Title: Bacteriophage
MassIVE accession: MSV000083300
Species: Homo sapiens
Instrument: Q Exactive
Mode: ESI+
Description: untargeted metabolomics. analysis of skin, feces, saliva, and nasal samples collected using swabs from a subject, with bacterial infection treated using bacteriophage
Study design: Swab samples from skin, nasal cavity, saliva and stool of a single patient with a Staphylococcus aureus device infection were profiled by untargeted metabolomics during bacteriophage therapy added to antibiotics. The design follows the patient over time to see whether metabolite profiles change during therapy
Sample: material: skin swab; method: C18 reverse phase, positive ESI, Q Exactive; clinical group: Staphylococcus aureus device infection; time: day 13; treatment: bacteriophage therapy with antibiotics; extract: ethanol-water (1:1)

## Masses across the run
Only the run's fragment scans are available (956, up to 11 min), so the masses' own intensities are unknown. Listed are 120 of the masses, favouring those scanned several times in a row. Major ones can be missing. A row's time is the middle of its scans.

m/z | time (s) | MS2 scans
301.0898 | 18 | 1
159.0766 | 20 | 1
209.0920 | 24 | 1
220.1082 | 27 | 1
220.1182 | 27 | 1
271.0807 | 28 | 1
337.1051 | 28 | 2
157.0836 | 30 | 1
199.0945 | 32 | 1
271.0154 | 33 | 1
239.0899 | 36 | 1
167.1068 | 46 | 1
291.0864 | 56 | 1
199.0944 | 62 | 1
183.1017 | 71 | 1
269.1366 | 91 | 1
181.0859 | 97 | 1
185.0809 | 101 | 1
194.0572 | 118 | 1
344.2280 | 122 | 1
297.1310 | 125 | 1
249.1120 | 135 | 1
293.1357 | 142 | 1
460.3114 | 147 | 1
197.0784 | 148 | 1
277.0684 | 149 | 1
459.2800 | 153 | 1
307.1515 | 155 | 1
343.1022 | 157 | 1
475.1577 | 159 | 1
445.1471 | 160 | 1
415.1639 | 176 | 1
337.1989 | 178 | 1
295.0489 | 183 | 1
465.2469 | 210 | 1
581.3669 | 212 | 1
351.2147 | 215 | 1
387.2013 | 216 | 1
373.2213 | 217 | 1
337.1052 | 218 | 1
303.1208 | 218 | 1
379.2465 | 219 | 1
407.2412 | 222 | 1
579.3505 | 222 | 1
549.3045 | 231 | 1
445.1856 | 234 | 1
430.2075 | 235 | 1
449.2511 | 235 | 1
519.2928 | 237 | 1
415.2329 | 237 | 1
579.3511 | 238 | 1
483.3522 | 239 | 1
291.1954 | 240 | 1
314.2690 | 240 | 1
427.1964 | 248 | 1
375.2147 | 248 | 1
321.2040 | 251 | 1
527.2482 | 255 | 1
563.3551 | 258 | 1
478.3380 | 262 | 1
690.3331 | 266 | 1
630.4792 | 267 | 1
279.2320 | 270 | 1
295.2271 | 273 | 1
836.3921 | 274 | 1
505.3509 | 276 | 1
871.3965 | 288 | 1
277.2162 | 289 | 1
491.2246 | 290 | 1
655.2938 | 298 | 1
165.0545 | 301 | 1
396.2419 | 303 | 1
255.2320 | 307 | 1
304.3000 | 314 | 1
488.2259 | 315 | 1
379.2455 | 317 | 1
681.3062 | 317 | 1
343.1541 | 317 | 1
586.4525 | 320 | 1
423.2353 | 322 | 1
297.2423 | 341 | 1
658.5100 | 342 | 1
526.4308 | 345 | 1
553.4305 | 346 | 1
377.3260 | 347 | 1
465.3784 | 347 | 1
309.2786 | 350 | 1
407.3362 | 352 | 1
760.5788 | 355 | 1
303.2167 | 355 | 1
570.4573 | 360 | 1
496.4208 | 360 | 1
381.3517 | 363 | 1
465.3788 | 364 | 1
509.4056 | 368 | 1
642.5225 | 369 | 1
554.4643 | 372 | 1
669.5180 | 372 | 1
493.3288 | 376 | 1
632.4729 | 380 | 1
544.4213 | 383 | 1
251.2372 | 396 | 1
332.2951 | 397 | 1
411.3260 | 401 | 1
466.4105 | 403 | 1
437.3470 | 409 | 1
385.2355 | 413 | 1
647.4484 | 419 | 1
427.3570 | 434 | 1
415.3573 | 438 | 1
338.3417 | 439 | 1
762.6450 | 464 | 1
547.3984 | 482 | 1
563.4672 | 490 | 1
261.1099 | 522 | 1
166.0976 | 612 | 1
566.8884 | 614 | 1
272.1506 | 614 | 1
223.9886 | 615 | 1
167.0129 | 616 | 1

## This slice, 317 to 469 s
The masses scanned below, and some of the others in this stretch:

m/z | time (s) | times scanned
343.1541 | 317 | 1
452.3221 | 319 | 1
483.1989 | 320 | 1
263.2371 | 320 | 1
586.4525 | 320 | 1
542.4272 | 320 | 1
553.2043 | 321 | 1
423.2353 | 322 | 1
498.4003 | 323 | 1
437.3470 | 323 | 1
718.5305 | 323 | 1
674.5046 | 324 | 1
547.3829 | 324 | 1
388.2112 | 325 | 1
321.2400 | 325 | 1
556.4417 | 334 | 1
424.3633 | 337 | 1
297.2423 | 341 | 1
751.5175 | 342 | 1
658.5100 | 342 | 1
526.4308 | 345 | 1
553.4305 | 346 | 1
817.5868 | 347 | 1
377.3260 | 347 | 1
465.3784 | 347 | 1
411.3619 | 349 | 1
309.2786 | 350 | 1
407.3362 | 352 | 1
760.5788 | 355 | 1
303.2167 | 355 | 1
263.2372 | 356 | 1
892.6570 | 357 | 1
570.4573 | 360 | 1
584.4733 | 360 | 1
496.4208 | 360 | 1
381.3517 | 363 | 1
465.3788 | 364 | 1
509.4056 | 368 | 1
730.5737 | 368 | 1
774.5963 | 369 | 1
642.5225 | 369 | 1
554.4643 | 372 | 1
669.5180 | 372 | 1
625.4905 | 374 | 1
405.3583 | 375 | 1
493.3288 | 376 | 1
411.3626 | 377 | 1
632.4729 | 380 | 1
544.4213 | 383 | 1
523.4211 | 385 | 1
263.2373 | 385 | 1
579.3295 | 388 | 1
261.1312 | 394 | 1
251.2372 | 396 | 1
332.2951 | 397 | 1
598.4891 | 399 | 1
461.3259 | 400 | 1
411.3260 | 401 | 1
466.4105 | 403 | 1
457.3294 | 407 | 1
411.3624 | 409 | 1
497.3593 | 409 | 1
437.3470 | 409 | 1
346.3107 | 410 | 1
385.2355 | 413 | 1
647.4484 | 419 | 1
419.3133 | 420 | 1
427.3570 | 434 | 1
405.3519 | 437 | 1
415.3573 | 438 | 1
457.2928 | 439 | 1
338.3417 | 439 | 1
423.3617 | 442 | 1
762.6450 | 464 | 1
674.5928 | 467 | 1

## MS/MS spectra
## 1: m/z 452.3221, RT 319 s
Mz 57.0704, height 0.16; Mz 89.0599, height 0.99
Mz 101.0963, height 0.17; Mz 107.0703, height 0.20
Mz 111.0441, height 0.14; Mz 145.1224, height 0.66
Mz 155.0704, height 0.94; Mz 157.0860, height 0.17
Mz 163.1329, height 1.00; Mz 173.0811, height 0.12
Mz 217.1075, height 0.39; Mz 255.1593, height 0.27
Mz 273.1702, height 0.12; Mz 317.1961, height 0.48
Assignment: Likely Bis[2-(2-butoxyethoxy)ethyl] hexandioate, CCCCOCCOCCOC(=O)CCCCC(=O)OCCOCCOCCCC (C22H42O8, [M+NH4]+).
Structure candidates for C22H42O8 [M+NH4]+, most likely first:
- Bis[2-(2-butoxyethoxy)ethyl] hexandioate, CCCCOCCOCCOC(=O)CCCCC(=O)OCCOCCOCCCC 0.71
- bis[2-(2-butoxyethoxy)ethyl] 2-propylpropanedioate, CCCCOCCOCCOC(=O)C(CCC)C(=O)OCCOCCOCCCC 0.03
- other 0.26
Peak formulas, by exact mass:
- 217.1075 C10H17O5+
- 173.0811 C8H13O4+
- 163.1329 C8H19O3+ (piece *OCCOCCOCCCC)
- 157.0860 C8H13O3+
- 155.0704 C8H11O3+
- 145.1224 C8H17O2+ (piece *CCOCCOCCCC)
- 111.0441 C6H7O2+
- 107.0703 C4H11O3+
- 101.0963 C6H13O+ (piece *CCOCCCC)
- 89.0599 C4H9O2+
- 57.0704 C4H9+ (piece *CCCC)

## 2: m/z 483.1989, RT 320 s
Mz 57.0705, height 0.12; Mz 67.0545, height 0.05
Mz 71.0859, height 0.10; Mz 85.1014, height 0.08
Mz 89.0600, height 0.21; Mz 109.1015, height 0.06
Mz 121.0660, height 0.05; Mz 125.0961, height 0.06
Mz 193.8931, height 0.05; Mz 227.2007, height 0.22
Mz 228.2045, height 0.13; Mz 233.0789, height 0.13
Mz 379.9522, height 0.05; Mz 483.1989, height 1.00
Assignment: Likely formula C25H32O8 ([M+Na]+, ion C25H32NaO8+).
Peak formulas, by exact mass:
- 483.1989 C25H32NaO8+ (precursor)
- 233.0789 C11H14NaO4+
- 227.2007 C14H27O2+
- 125.0961 C8H13O+
- 109.1015 C8H13+
- 89.0600 C4H9O2+
- 85.1014 C6H13+
- 71.0859 C5H11+
- 67.0545 C5H7+
- 57.0705 C4H9+

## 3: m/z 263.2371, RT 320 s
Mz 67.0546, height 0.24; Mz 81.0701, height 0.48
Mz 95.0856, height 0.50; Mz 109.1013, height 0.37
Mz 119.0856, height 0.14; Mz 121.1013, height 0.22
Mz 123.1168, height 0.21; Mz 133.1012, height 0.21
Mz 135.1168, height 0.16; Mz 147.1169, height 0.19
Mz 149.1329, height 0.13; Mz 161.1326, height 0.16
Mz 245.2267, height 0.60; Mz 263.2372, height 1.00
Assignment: Ion formula C18H31O+; adduct and structure open. Class: Fatty Acyls.
Peak formulas, by exact mass:
- 263.2372 C18H31O+ (precursor)
- 245.2267 C18H29+ loss of H2O
- 161.1326 C12H17+
- 149.1329 C11H17+
- 147.1169 C11H15+
- 135.1168 C10H15+
- 133.1012 C10H13+
- 123.1168 C9H15+
- 121.1013 C9H13+
- 119.0856 C9H11+
- 109.1013 C8H13+
- 95.0856 C7H11+
- 81.0701 C6H9+
- 67.0546 C5H7+

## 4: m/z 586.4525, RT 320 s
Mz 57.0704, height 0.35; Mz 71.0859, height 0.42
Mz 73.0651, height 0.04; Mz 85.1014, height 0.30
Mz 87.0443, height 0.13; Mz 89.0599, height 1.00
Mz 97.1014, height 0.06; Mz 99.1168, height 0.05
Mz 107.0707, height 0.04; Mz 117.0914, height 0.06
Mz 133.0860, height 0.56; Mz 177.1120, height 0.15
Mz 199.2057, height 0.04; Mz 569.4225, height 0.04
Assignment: Tentatively CCCCCCCCCCCOCCOCCOCCOCCOCCOCCOCCOCCOCCO or a related isomer (C29H60O10, [M+NH4]+). Class: Organooxygen compounds.
Peak formulas, by exact mass:
- 199.2057 C13H27O+
- 177.1120 C8H17O4+
- 133.0860 C6H13O3+
- 117.0914 C6H13O2+
- 107.0707 C4H11O3+
- 99.1168 C7H15+
- 97.1014 C7H13+
- 89.0599 C4H9O2+
- 87.0443 C4H7O2+
- 85.1014 C6H13+
- 73.0651 C4H9O+
- 71.0859 C5H11+
- 57.0704 C4H9+

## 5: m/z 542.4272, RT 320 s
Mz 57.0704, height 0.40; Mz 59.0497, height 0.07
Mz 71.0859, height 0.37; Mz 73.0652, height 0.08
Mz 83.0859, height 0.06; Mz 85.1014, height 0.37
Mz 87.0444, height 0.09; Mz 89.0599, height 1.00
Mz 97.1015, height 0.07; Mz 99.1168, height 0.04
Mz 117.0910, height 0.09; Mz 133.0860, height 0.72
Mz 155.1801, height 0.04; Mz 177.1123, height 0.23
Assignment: Tentatively CCCCCCCCCCCOCCOCCOCCOCCOCCOCCOCCOCCO or a related isomer (C27H56O9, [M+NH4]+). Class: Organooxygen compounds.
Peak formulas, by exact mass:
- 177.1123 C8H17O4+
- 155.1801 C11H23+
- 133.0860 C6H13O3+
- 117.0910 C6H13O2+
- 99.1168 C7H15+
- 97.1015 C7H13+
- 89.0599 C4H9O2+
- 87.0444 C4H7O2+
- 85.1014 C6H13+
- 83.0859 C6H11+
- 73.0652 C4H9O+
- 71.0859 C5H11+
- 59.0497 C3H7O+
- 57.0704 C4H9+

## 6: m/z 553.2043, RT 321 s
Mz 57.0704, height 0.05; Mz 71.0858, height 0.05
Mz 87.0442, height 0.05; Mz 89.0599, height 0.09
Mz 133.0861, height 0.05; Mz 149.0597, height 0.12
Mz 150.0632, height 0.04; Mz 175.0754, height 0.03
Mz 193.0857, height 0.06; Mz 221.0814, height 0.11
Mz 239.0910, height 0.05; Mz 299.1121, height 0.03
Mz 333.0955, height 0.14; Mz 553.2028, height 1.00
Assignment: Likely formula C28H34O10 ([M+Na]+, ion C28H34NaO10+). Class: Benzene and substituted derivatives. This ion alone may not settle the call.
Peak formulas, by exact mass:
- 553.2028 C28H34NaO10+ (precursor)
- 333.0955 C15H18NaO7+
- 299.1121 C14H19O7+
- 239.0910 C12H15O5+
- 221.0814 C12H13O4+
- 193.0857 C11H13O3+
- 175.0754 C11H11O2+
- 149.0597 C9H9O2+
- 133.0861 C6H13O3+
- 89.0599 C4H9O2+
- 87.0442 C4H7O2+
- 71.0858 C5H11+
- 57.0704 C4H9+

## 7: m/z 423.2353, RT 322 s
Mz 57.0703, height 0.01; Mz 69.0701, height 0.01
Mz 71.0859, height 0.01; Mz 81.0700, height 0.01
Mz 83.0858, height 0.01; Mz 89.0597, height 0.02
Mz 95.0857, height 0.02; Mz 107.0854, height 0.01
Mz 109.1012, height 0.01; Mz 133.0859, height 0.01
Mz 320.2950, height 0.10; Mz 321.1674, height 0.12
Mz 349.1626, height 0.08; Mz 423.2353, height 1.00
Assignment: Ion formula C21H36NaO7+; adduct and structure open. A better scan would help confirm this.
Peak formulas, by exact mass:
- 423.2353 C21H36NaO7+ (precursor)
- 349.1626 C17H26NaO6+ loss of C4H10O
- 321.1674 C16H26NaO5+
- 133.0859 C6H13O3+
- 109.1012 C8H13+
- 107.0854 C8H11+
- 95.0857 C7H11+
- 89.0597 C4H9O2+
- 83.0858 C6H11+
- 81.0700 C6H9+
- 71.0859 C5H11+
- 69.0701 C5H9+
- 57.0703 C4H9+

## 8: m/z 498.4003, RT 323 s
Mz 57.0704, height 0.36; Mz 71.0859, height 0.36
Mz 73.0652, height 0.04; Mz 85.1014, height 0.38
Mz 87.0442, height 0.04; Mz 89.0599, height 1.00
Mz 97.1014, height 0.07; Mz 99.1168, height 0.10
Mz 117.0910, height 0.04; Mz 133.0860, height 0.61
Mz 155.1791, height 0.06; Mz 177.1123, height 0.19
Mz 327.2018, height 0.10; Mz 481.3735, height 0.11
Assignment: Tentatively CCCCCCCCCCCOCCOCCOCCOCCOCCOCCOCCO or a related isomer (C25H52O8, [M+NH4]+). Class: Organooxygen compounds.
Peak formulas, by exact mass:
- 481.3735 C25H53O8+ loss of NH3
- 327.2018 C14H31O8+
- 177.1123 C8H17O4+
- 155.1791 C11H23+
- 133.0860 C6H13O3+
- 117.0910 C6H13O2+
- 99.1168 C7H15+
- 97.1014 C7H13+
- 89.0599 C4H9O2+
- 87.0442 C4H7O2+
- 85.1014 C6H13+
- 73.0652 C4H9O+
- 71.0859 C5H11+
- 57.0704 C4H9+

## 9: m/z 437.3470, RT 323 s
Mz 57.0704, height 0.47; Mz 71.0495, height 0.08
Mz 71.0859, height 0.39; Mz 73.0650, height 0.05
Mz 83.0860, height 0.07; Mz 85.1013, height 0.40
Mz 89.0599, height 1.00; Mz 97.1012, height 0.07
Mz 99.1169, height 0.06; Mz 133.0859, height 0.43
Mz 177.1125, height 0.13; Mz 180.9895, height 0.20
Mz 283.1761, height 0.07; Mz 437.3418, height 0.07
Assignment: Tentatively CCCCCCCCCCCOCCOCCOCCOCCOCCOCCO or a related isomer (C23H48O7, [M+H]+). Class: Organooxygen compounds.
Peak formulas, by exact mass:
- 283.1761 C12H27O7+
- 177.1125 C8H17O4+
- 133.0859 C6H13O3+
- 99.1169 C7H15+
- 97.1012 C7H13+
- 89.0599 C4H9O2+
- 85.1013 C6H13+
- 83.0860 C6H11+
- 73.0650 C4H9O+
- 71.0859 C5H11+
- 71.0495 C4H7O+
- 57.0704 C4H9+

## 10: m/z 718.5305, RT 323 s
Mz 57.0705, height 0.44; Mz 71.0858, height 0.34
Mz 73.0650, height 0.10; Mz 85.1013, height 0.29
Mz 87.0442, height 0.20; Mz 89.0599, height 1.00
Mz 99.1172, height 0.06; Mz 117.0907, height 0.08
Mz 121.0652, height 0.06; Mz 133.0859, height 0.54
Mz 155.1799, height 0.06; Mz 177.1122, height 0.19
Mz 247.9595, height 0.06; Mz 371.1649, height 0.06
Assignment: Likely formula C35H72O13 ([M+NH4]+, ion C35H76NO13+). Class: Organooxygen compounds.
Structure candidates for C35H72O13 [M+NH4]+, most likely first:
- CCCCCCCCCCCOCCOCCOCCOCCOCCOCCOCCOCCOCCOCCOCCOCCO 0.48
- other 0.52
Peak formulas, by exact mass:
- 177.1122 C8H17O4+
- 155.1799 C11H23+
- 133.0859 C6H13O3+
- 121.0652 C8H9O+
- 117.0907 C6H13O2+
- 99.1172 C7H15+
- 89.0599 C4H9O2+
- 87.0442 C4H7O2+
- 85.1013 C6H13+
- 73.0650 C4H9O+
- 71.0858 C5H11+
- 57.0705 C4H9+

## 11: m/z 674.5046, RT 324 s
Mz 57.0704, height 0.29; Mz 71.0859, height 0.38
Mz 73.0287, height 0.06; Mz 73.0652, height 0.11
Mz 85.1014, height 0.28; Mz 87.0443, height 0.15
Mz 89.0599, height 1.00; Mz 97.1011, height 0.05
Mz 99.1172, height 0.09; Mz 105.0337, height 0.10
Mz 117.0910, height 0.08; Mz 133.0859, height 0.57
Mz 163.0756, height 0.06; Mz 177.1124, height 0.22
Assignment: Tentatively CCCCCCCCCCCOCCOCCOCCOCCOCCOCCOCCOCCOCCOCCOCCO or a related isomer (C33H68O12, [M+NH4]+). Class: Organooxygen compounds.
Peak formulas, by exact mass:
- 177.1124 C8H17O4+
- 163.0756 C10H11O2+
- 133.0859 C6H13O3+
- 117.0910 C6H13O2+
- 105.0337 C7H5O+
- 99.1172 C7H15+
- 97.1011 C7H13+
- 89.0599 C4H9O2+
- 87.0443 C4H7O2+
- 85.1014 C6H13+
- 73.0652 C4H9O+
- 73.0287 C3H5O2+
- 71.0859 C5H11+
- 57.0704 C4H9+

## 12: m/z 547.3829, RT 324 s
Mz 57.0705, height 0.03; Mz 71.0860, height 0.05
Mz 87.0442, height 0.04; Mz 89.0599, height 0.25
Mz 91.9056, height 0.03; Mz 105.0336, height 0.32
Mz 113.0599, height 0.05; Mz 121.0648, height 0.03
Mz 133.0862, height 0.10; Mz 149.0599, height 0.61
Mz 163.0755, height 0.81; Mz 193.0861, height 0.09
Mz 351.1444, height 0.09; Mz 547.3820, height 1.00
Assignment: Appears at about the same time as scan 5, and the two masses fit one molecule, C27H56O9, as [M+NH4]+ there and [M+Na]+ here. So this ion is probably C27H56NaO9+.
Peak formulas, by exact mass:
- 547.3820 C27H56NaO9+ (precursor)
- 193.0861 C11H13O3+
- 163.0755 C10H11O2+
- 149.0599 C9H9O2+
- 133.0862 C6H13O3+
- 113.0599 C6H9O2+
- 105.0336 C7H5O+
- 89.0599 C4H9O2+
- 87.0442 C4H7O2+
- 71.0860 C5H11+
- 57.0705 C4H9+

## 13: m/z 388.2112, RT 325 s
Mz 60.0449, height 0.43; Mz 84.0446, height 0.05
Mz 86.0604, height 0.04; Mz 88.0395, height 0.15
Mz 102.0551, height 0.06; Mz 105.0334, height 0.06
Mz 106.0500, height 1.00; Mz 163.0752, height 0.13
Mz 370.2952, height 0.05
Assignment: Tentative composition C22H30NO5+. A better scan would help confirm this.
Peak formulas, by exact mass:
- 163.0752 C10H11O2+
- 106.0500 C3H8NO3+
- 105.0334 C7H5O+
- 102.0551 C4H8NO2+
- 88.0395 C3H6NO2+
- 84.0446 C4H6NO+
- 60.0449 C2H6NO+

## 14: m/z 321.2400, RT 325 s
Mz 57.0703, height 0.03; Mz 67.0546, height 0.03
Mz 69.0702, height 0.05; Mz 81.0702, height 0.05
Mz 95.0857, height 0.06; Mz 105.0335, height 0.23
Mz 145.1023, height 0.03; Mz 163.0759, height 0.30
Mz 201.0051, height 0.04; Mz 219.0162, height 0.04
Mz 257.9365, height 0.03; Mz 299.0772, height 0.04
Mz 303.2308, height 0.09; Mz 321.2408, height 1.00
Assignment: Tentative composition C18H34NaO3+. This ion alone may not settle the call.

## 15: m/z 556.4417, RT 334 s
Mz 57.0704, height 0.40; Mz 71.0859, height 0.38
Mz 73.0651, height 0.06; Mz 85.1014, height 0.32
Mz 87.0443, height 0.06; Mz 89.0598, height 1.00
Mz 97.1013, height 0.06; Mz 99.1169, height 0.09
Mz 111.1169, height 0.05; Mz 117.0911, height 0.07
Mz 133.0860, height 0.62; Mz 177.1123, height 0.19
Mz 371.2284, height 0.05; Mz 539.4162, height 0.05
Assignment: [M+NH4]+ of C28H58O9; probably Octaethylene glycol monododecyl ether, CCCCCCCCCCCCOCCOCCOCCOCCOCCOCCOCCOCCO or a near isomer. Class: Organooxygen compounds.
Peak formulas, by exact mass:
- 539.4162 C28H59O9+ loss of NH3
- 371.2284 C16H35O9+
- 177.1123 C8H17O4+
- 133.0860 C6H13O3+
- 117.0911 C6H13O2+
- 111.1169 C8H15+
- 99.1169 C7H15+
- 97.1013 C7H13+
- 89.0598 C4H9O2+
- 87.0443 C4H7O2+
- 85.1014 C6H13+
- 73.0651 C4H9O+
- 71.0859 C5H11+
- 57.0704 C4H9+

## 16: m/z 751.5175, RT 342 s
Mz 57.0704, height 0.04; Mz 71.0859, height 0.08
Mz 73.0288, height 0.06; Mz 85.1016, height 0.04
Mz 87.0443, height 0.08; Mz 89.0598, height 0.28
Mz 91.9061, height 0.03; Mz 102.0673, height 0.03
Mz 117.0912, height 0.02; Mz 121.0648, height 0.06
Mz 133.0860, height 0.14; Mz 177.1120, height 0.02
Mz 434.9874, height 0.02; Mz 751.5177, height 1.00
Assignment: Likely formula C37H76O13 ([M+Na]+, ion C37H76NaO13+). Class: Organooxygen compounds. This ion alone may not settle the call.
Peak formulas, by exact mass:
- 751.5177 C37H76NaO13+ (precursor)
- 177.1120 C8H17O4+
- 133.0860 C6H13O3+
- 121.0648 C8H9O+
- 117.0912 C6H13O2+
- 89.0598 C4H9O2+
- 87.0443 C4H7O2+
- 85.1016 C6H13+
- 73.0288 C3H5O2+
- 71.0859 C5H11+
- 57.0704 C4H9+

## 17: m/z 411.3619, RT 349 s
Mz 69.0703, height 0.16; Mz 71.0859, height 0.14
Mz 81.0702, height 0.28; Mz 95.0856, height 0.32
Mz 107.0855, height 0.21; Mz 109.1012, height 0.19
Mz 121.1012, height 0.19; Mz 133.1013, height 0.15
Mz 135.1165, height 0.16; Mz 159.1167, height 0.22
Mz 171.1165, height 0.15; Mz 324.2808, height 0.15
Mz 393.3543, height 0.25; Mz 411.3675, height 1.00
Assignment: By mass alone: 171.1165 C13H15+, 159.1167 C12H15+, 135.1165 C10H15+, 133.1013 C10H13+, 121.1012 C9H13+, 109.1012 C8H13+, 107.0855 C8H11+, 95.0856 C7H11+, 81.0702 C6H9+, 71.0859 C5H11+, 69.0703 C5H9+.

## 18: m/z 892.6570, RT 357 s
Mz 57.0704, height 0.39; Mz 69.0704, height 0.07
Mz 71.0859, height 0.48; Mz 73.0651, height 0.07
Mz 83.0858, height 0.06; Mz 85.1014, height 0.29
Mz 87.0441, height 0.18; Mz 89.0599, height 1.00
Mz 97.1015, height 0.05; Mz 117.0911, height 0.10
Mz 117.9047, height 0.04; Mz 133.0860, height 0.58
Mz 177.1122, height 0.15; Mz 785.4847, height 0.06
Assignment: Likely formula C44H90O16 ([M+NH4]+, ion C44H94NO16+). Class: Organooxygen compounds.
Peak formulas, by exact mass:
- 177.1122 C8H17O4+
- 133.0860 C6H13O3+
- 117.0911 C6H13O2+
- 97.1015 C7H13+
- 89.0599 C4H9O2+
- 87.0441 C4H7O2+
- 85.1014 C6H13+
- 83.0858 C6H11+
- 73.0651 C4H9O+
- 71.0859 C5H11+
- 69.0704 C5H9+
- 57.0704 C4H9+

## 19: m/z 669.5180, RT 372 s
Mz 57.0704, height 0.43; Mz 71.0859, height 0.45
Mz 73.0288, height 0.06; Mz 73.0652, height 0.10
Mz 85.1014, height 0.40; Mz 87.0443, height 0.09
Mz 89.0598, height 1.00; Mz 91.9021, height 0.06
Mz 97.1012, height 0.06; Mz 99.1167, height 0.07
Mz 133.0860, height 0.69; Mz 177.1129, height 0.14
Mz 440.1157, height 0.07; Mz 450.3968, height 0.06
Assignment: Likely formula C35H72O11 ([M+H]+, ion C35H73O11+). Class: Organooxygen compounds.
Structure candidates for C35H72O11 [M+H]+, most likely first:
- CCCCCCCCCCCCCCCOCCOCCOCCOCCOCCOCCOCCOCCOCCOCCO 0.44
- other 0.56
Peak formulas, by exact mass:
- 177.1129 C8H17O4+
- 133.0860 C6H13O3+
- 99.1167 C7H15+
- 97.1012 C7H13+
- 89.0598 C4H9O2+
- 87.0443 C4H7O2+
- 85.1014 C6H13+
- 73.0652 C4H9O+
- 73.0288 C3H5O2+
- 71.0859 C5H11+
- 57.0704 C4H9+

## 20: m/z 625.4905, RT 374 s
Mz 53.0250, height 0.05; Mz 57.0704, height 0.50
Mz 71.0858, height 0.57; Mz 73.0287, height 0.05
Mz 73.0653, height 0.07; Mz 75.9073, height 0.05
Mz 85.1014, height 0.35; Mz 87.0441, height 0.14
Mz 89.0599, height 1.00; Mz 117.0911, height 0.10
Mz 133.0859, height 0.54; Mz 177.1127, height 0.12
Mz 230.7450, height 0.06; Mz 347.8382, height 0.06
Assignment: Likely formula C33H68O10 ([M+H]+, ion C33H69O10+). Class: Organooxygen compounds.
Peak formulas, by exact mass:
- 177.1127 C8H17O4+
- 133.0859 C6H13O3+
- 117.0911 C6H13O2+
- 89.0599 C4H9O2+
- 87.0441 C4H7O2+
- 85.1014 C6H13+
- 73.0653 C4H9O+
- 73.0287 C3H5O2+
- 71.0858 C5H11+
- 57.0704 C4H9+

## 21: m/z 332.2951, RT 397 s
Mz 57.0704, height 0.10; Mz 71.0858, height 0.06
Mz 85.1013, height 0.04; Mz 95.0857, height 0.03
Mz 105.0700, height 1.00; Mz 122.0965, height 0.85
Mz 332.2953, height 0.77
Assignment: Likely formula C22H37NO ([M+H]+, ion C22H38NO+). Class: Fatty Acyls.
Peak formulas, by exact mass:
- 332.2953 C22H38NO+ (precursor)
- 122.0965 C8H12N+
- 105.0700 C8H9+
- 85.1013 C6H13+
- 71.0858 C5H11+
- 57.0704 C4H9+

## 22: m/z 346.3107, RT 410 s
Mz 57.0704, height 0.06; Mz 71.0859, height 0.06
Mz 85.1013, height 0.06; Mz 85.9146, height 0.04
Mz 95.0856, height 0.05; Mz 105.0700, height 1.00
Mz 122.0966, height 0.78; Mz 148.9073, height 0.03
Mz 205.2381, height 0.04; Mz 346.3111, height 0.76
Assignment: Likely formula C23H39NO ([M+H]+, ion C23H40NO+). Class: Fatty Acyls.
Structure candidates for C23H39NO [M+H]+, most likely first:
- N-(2-phenylethyl)pentadecanamide, CCCCCCCCCCCCCCC(=O)NCCc1ccccc1 0.05
- other 0.95
Peak formulas, by exact mass:
- 346.3111 C23H40NO+ (precursor)
- 122.0966 C8H12N+
- 105.0700 C8H9+
- 95.0856 C7H11+
- 85.1013 C6H13+
- 71.0859 C5H11+
- 57.0704 C4H9+

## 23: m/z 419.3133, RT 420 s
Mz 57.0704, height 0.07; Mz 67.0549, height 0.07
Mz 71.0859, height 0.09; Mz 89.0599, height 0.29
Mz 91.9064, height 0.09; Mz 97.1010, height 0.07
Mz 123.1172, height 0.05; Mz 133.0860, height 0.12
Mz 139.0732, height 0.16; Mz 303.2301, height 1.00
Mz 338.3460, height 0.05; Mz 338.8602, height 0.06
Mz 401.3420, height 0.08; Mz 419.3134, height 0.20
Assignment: Likely formula C24H44O4 ([M+Na]+, ion C24H44NaO4+). Class: Fatty Acyls.
Structure candidates for C24H44O4 [M+Na]+, most likely first:
- 8-hexanoyloxyoctadec-9-enoic acid, CCCCCCCCC=CC(CCCCCCC(=O)O)OC(=O)CCCCC 0.48
- 12-hexanoyloxyoctadec-9-enoic acid, CCCCCCC(CC=CCCCCCCCC(=O)O)OC(=O)CCCCC 0.05
- CCCCCCCC(CC1OC(=O)C1CCCCCC)OC(=O)CCC(C)C 0.05
- other 0.42
Peak formulas, by exact mass:
- 419.3134 C24H44NaO4+ (precursor)
- 303.2301 C18H32NaO2+
- 139.0732 C6H12NaO2+
- 123.1172 C9H15+
- 97.1010 C7H13+
- 71.0859 C5H11+
- 67.0549 C5H7+
- 57.0704 C4H9+

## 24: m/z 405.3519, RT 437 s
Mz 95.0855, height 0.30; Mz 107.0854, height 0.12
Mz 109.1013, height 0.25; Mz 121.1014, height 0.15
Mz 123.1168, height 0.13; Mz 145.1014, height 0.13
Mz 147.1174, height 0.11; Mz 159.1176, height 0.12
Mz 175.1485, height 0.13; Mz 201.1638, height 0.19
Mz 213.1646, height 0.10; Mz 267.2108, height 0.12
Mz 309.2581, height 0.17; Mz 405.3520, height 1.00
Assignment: Ion formula C30H45+; adduct and structure open.
Peak formulas, by exact mass:
- 405.3520 C30H45+ (precursor)
- 309.2581 C23H33+ loss of C7H12
- 267.2108 C20H27+
- 213.1646 C16H21+
- 201.1638 C15H21+
- 175.1485 C13H19+
- 159.1176 C12H15+
- 147.1174 C11H15+
- 145.1014 C11H13+
- 123.1168 C9H15+
- 121.1014 C9H13+
- 109.1013 C8H13+
- 107.0854 C8H11+
- 95.0855 C7H11+

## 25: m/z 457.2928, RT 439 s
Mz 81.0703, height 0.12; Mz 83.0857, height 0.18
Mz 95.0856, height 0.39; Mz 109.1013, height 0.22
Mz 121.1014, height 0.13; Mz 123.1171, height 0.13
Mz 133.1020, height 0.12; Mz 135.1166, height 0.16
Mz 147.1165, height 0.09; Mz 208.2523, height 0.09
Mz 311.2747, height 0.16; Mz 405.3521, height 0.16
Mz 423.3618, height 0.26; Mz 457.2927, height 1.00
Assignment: By mass alone: 147.1165 C11H15+, 135.1166 C10H15+, 123.1171 C9H15+, 121.1014 C9H13+, 109.1013 C8H13+, 95.0856 C7H11+, 83.0857 C6H11+, 81.0703 C6H9+.

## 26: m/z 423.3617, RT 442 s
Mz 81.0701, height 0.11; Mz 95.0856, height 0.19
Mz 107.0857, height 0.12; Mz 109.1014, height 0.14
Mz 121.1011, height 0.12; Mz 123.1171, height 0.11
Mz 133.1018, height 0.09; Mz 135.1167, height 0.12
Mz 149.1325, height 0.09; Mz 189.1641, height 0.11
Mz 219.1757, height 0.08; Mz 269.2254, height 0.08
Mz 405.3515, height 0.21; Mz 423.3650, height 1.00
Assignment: Ion formula C30H47O+; adduct and structure open. Class: Prenol lipids.
Peak formulas, by exact mass:
- 423.3650 C30H47O+ (precursor)
- 405.3515 C30H45+ loss of H2O
- 189.1641 C14H21+
- 149.1325 C11H17+
- 135.1167 C10H15+
- 133.1018 C10H13+
- 123.1171 C9H15+
- 121.1011 C9H13+
- 109.1014 C8H13+
- 107.0857 C8H11+
- 95.0856 C7H11+
- 81.0701 C6H9+

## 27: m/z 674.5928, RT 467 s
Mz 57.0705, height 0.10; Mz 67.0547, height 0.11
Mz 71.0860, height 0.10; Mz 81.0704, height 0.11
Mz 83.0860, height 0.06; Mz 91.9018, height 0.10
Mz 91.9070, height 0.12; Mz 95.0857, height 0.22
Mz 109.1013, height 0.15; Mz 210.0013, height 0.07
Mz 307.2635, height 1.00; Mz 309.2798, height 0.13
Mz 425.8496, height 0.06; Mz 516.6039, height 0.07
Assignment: Level 4: C39H80NO7+.
Peak formulas, by exact mass:
- 309.2798 C20H37O2+
- 307.2635 C20H35O2+
- 109.1013 C8H13+
- 95.0857 C7H11+
- 83.0860 C6H11+
- 81.0704 C6H9+
- 71.0860 C5H11+
- 67.0547 C5H7+
- 57.0705 C4H9+

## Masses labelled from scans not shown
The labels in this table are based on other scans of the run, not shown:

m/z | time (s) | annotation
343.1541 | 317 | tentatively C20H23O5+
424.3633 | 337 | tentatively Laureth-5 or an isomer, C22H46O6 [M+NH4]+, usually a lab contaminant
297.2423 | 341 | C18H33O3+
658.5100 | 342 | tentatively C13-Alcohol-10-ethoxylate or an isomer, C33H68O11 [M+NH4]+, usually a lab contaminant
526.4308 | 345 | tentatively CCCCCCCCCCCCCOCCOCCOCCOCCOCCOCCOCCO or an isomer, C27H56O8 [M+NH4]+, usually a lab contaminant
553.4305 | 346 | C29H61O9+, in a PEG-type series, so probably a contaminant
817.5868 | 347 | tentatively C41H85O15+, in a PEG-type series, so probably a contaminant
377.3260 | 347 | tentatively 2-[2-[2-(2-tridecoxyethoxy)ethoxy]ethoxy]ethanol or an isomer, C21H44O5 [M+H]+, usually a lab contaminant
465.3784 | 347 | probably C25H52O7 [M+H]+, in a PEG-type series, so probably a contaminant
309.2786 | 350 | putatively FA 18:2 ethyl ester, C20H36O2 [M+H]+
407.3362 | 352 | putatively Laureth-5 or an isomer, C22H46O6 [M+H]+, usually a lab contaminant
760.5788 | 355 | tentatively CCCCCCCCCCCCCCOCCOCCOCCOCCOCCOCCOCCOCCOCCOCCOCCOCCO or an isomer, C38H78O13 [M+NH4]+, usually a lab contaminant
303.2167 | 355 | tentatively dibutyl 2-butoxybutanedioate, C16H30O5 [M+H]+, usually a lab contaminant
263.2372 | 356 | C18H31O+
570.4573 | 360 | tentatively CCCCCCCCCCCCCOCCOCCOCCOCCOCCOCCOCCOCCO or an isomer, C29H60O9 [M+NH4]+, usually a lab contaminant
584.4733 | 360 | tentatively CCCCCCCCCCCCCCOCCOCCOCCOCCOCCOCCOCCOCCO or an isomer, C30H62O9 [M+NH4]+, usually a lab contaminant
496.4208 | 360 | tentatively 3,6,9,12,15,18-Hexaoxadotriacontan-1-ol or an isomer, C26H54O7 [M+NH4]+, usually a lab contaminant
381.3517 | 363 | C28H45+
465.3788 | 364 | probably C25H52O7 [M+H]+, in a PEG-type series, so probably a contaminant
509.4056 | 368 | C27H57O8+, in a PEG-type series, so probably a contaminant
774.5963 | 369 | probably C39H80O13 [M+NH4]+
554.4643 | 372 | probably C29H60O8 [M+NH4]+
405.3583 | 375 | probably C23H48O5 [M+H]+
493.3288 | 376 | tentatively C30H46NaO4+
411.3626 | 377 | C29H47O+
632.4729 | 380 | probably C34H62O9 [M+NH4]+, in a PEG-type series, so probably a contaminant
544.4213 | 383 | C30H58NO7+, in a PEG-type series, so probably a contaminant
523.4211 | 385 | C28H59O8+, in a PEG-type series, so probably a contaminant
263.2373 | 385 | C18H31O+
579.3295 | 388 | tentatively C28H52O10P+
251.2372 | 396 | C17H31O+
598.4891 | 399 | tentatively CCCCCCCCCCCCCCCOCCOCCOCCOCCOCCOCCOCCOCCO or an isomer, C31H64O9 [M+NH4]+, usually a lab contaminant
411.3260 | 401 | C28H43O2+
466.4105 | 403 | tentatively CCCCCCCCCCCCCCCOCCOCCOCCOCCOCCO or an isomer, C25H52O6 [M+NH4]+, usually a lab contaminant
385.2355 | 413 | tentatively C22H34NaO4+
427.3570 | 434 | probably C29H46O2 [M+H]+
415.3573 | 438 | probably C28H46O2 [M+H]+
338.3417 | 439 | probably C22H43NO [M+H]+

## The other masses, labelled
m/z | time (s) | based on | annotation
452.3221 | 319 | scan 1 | likely Bis[2-(2-butoxyethoxy)ethyl] hexandioate, C22H42O8 [M+NH4]+, usually a lab contaminant
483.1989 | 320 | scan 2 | probably C25H32O8 [M+Na]+
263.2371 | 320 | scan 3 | C18H31O+
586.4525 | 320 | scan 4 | tentatively CCCCCCCCCCCOCCOCCOCCOCCOCCOCCOCCOCCOCCO or an isomer, C29H60O10 [M+NH4]+, usually a lab contaminant
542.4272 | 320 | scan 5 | tentatively CCCCCCCCCCCOCCOCCOCCOCCOCCOCCOCCOCCO or an isomer, C27H56O9 [M+NH4]+, usually a lab contaminant
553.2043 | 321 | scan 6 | probably C28H34O10 [M+Na]+
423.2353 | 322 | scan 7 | probably C21H36NaO7+
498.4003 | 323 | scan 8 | tentatively CCCCCCCCCCCOCCOCCOCCOCCOCCOCCOCCO or an isomer, C25H52O8 [M+NH4]+, usually a lab contaminant
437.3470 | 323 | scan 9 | tentatively CCCCCCCCCCCOCCOCCOCCOCCOCCOCCO or an isomer, C23H48O7 [M+H]+, usually a lab contaminant
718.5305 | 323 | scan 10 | probably C35H72O13 [M+NH4]+
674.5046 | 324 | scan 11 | tentatively CCCCCCCCCCCOCCOCCOCCOCCOCCOCCOCCOCCOCCOCCOCCO or an isomer, C33H68O12 [M+NH4]+, usually a lab contaminant
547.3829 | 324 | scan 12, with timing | probably [M+Na]+ of the molecule that gives 542.4272 (tentatively CCCCCCCCCCCOCCOCCOCCOCCOCCOCCOCCOCCO or an isomer), usually a lab contaminant
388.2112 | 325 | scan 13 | tentatively C22H30NO5+
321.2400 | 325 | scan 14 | tentatively C18H34NaO3+
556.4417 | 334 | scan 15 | likely Octaethylene glycol monododecyl ether or an isomer, C28H58O9 [M+NH4]+, usually a lab contaminant
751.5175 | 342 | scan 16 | probably C37H76O13 [M+Na]+
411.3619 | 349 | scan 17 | unlabelled
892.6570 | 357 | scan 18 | probably C44H90O16 [M+NH4]+, in a PEG-type series, so probably a contaminant
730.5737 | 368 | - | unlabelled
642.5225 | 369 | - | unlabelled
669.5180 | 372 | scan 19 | probably C35H72O11 [M+H]+
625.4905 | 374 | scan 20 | probably C33H68O10 [M+H]+
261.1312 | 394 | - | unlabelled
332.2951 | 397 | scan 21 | probably C22H37NO [M+H]+
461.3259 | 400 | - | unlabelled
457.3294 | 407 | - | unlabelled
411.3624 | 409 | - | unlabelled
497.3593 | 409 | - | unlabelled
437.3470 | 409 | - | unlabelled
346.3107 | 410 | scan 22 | probably C23H39NO [M+H]+
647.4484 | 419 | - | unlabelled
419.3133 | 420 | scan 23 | probably C24H44O4 [M+Na]+
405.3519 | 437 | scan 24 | C30H45+
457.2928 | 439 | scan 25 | unlabelled
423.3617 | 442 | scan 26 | C30H47O+
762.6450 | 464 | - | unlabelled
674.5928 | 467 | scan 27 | C39H80NO7+

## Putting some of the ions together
- At 320 s, 2 masses probably come from one molecule, tentatively CCCCCCCCCCCOCCOCCOCCOCCOCCOCCOCCOCCO or an isomer (C27H56O9), usually a lab contaminant: 542.4272 [M+NH4]+ and 547.3829 [M+Na]+.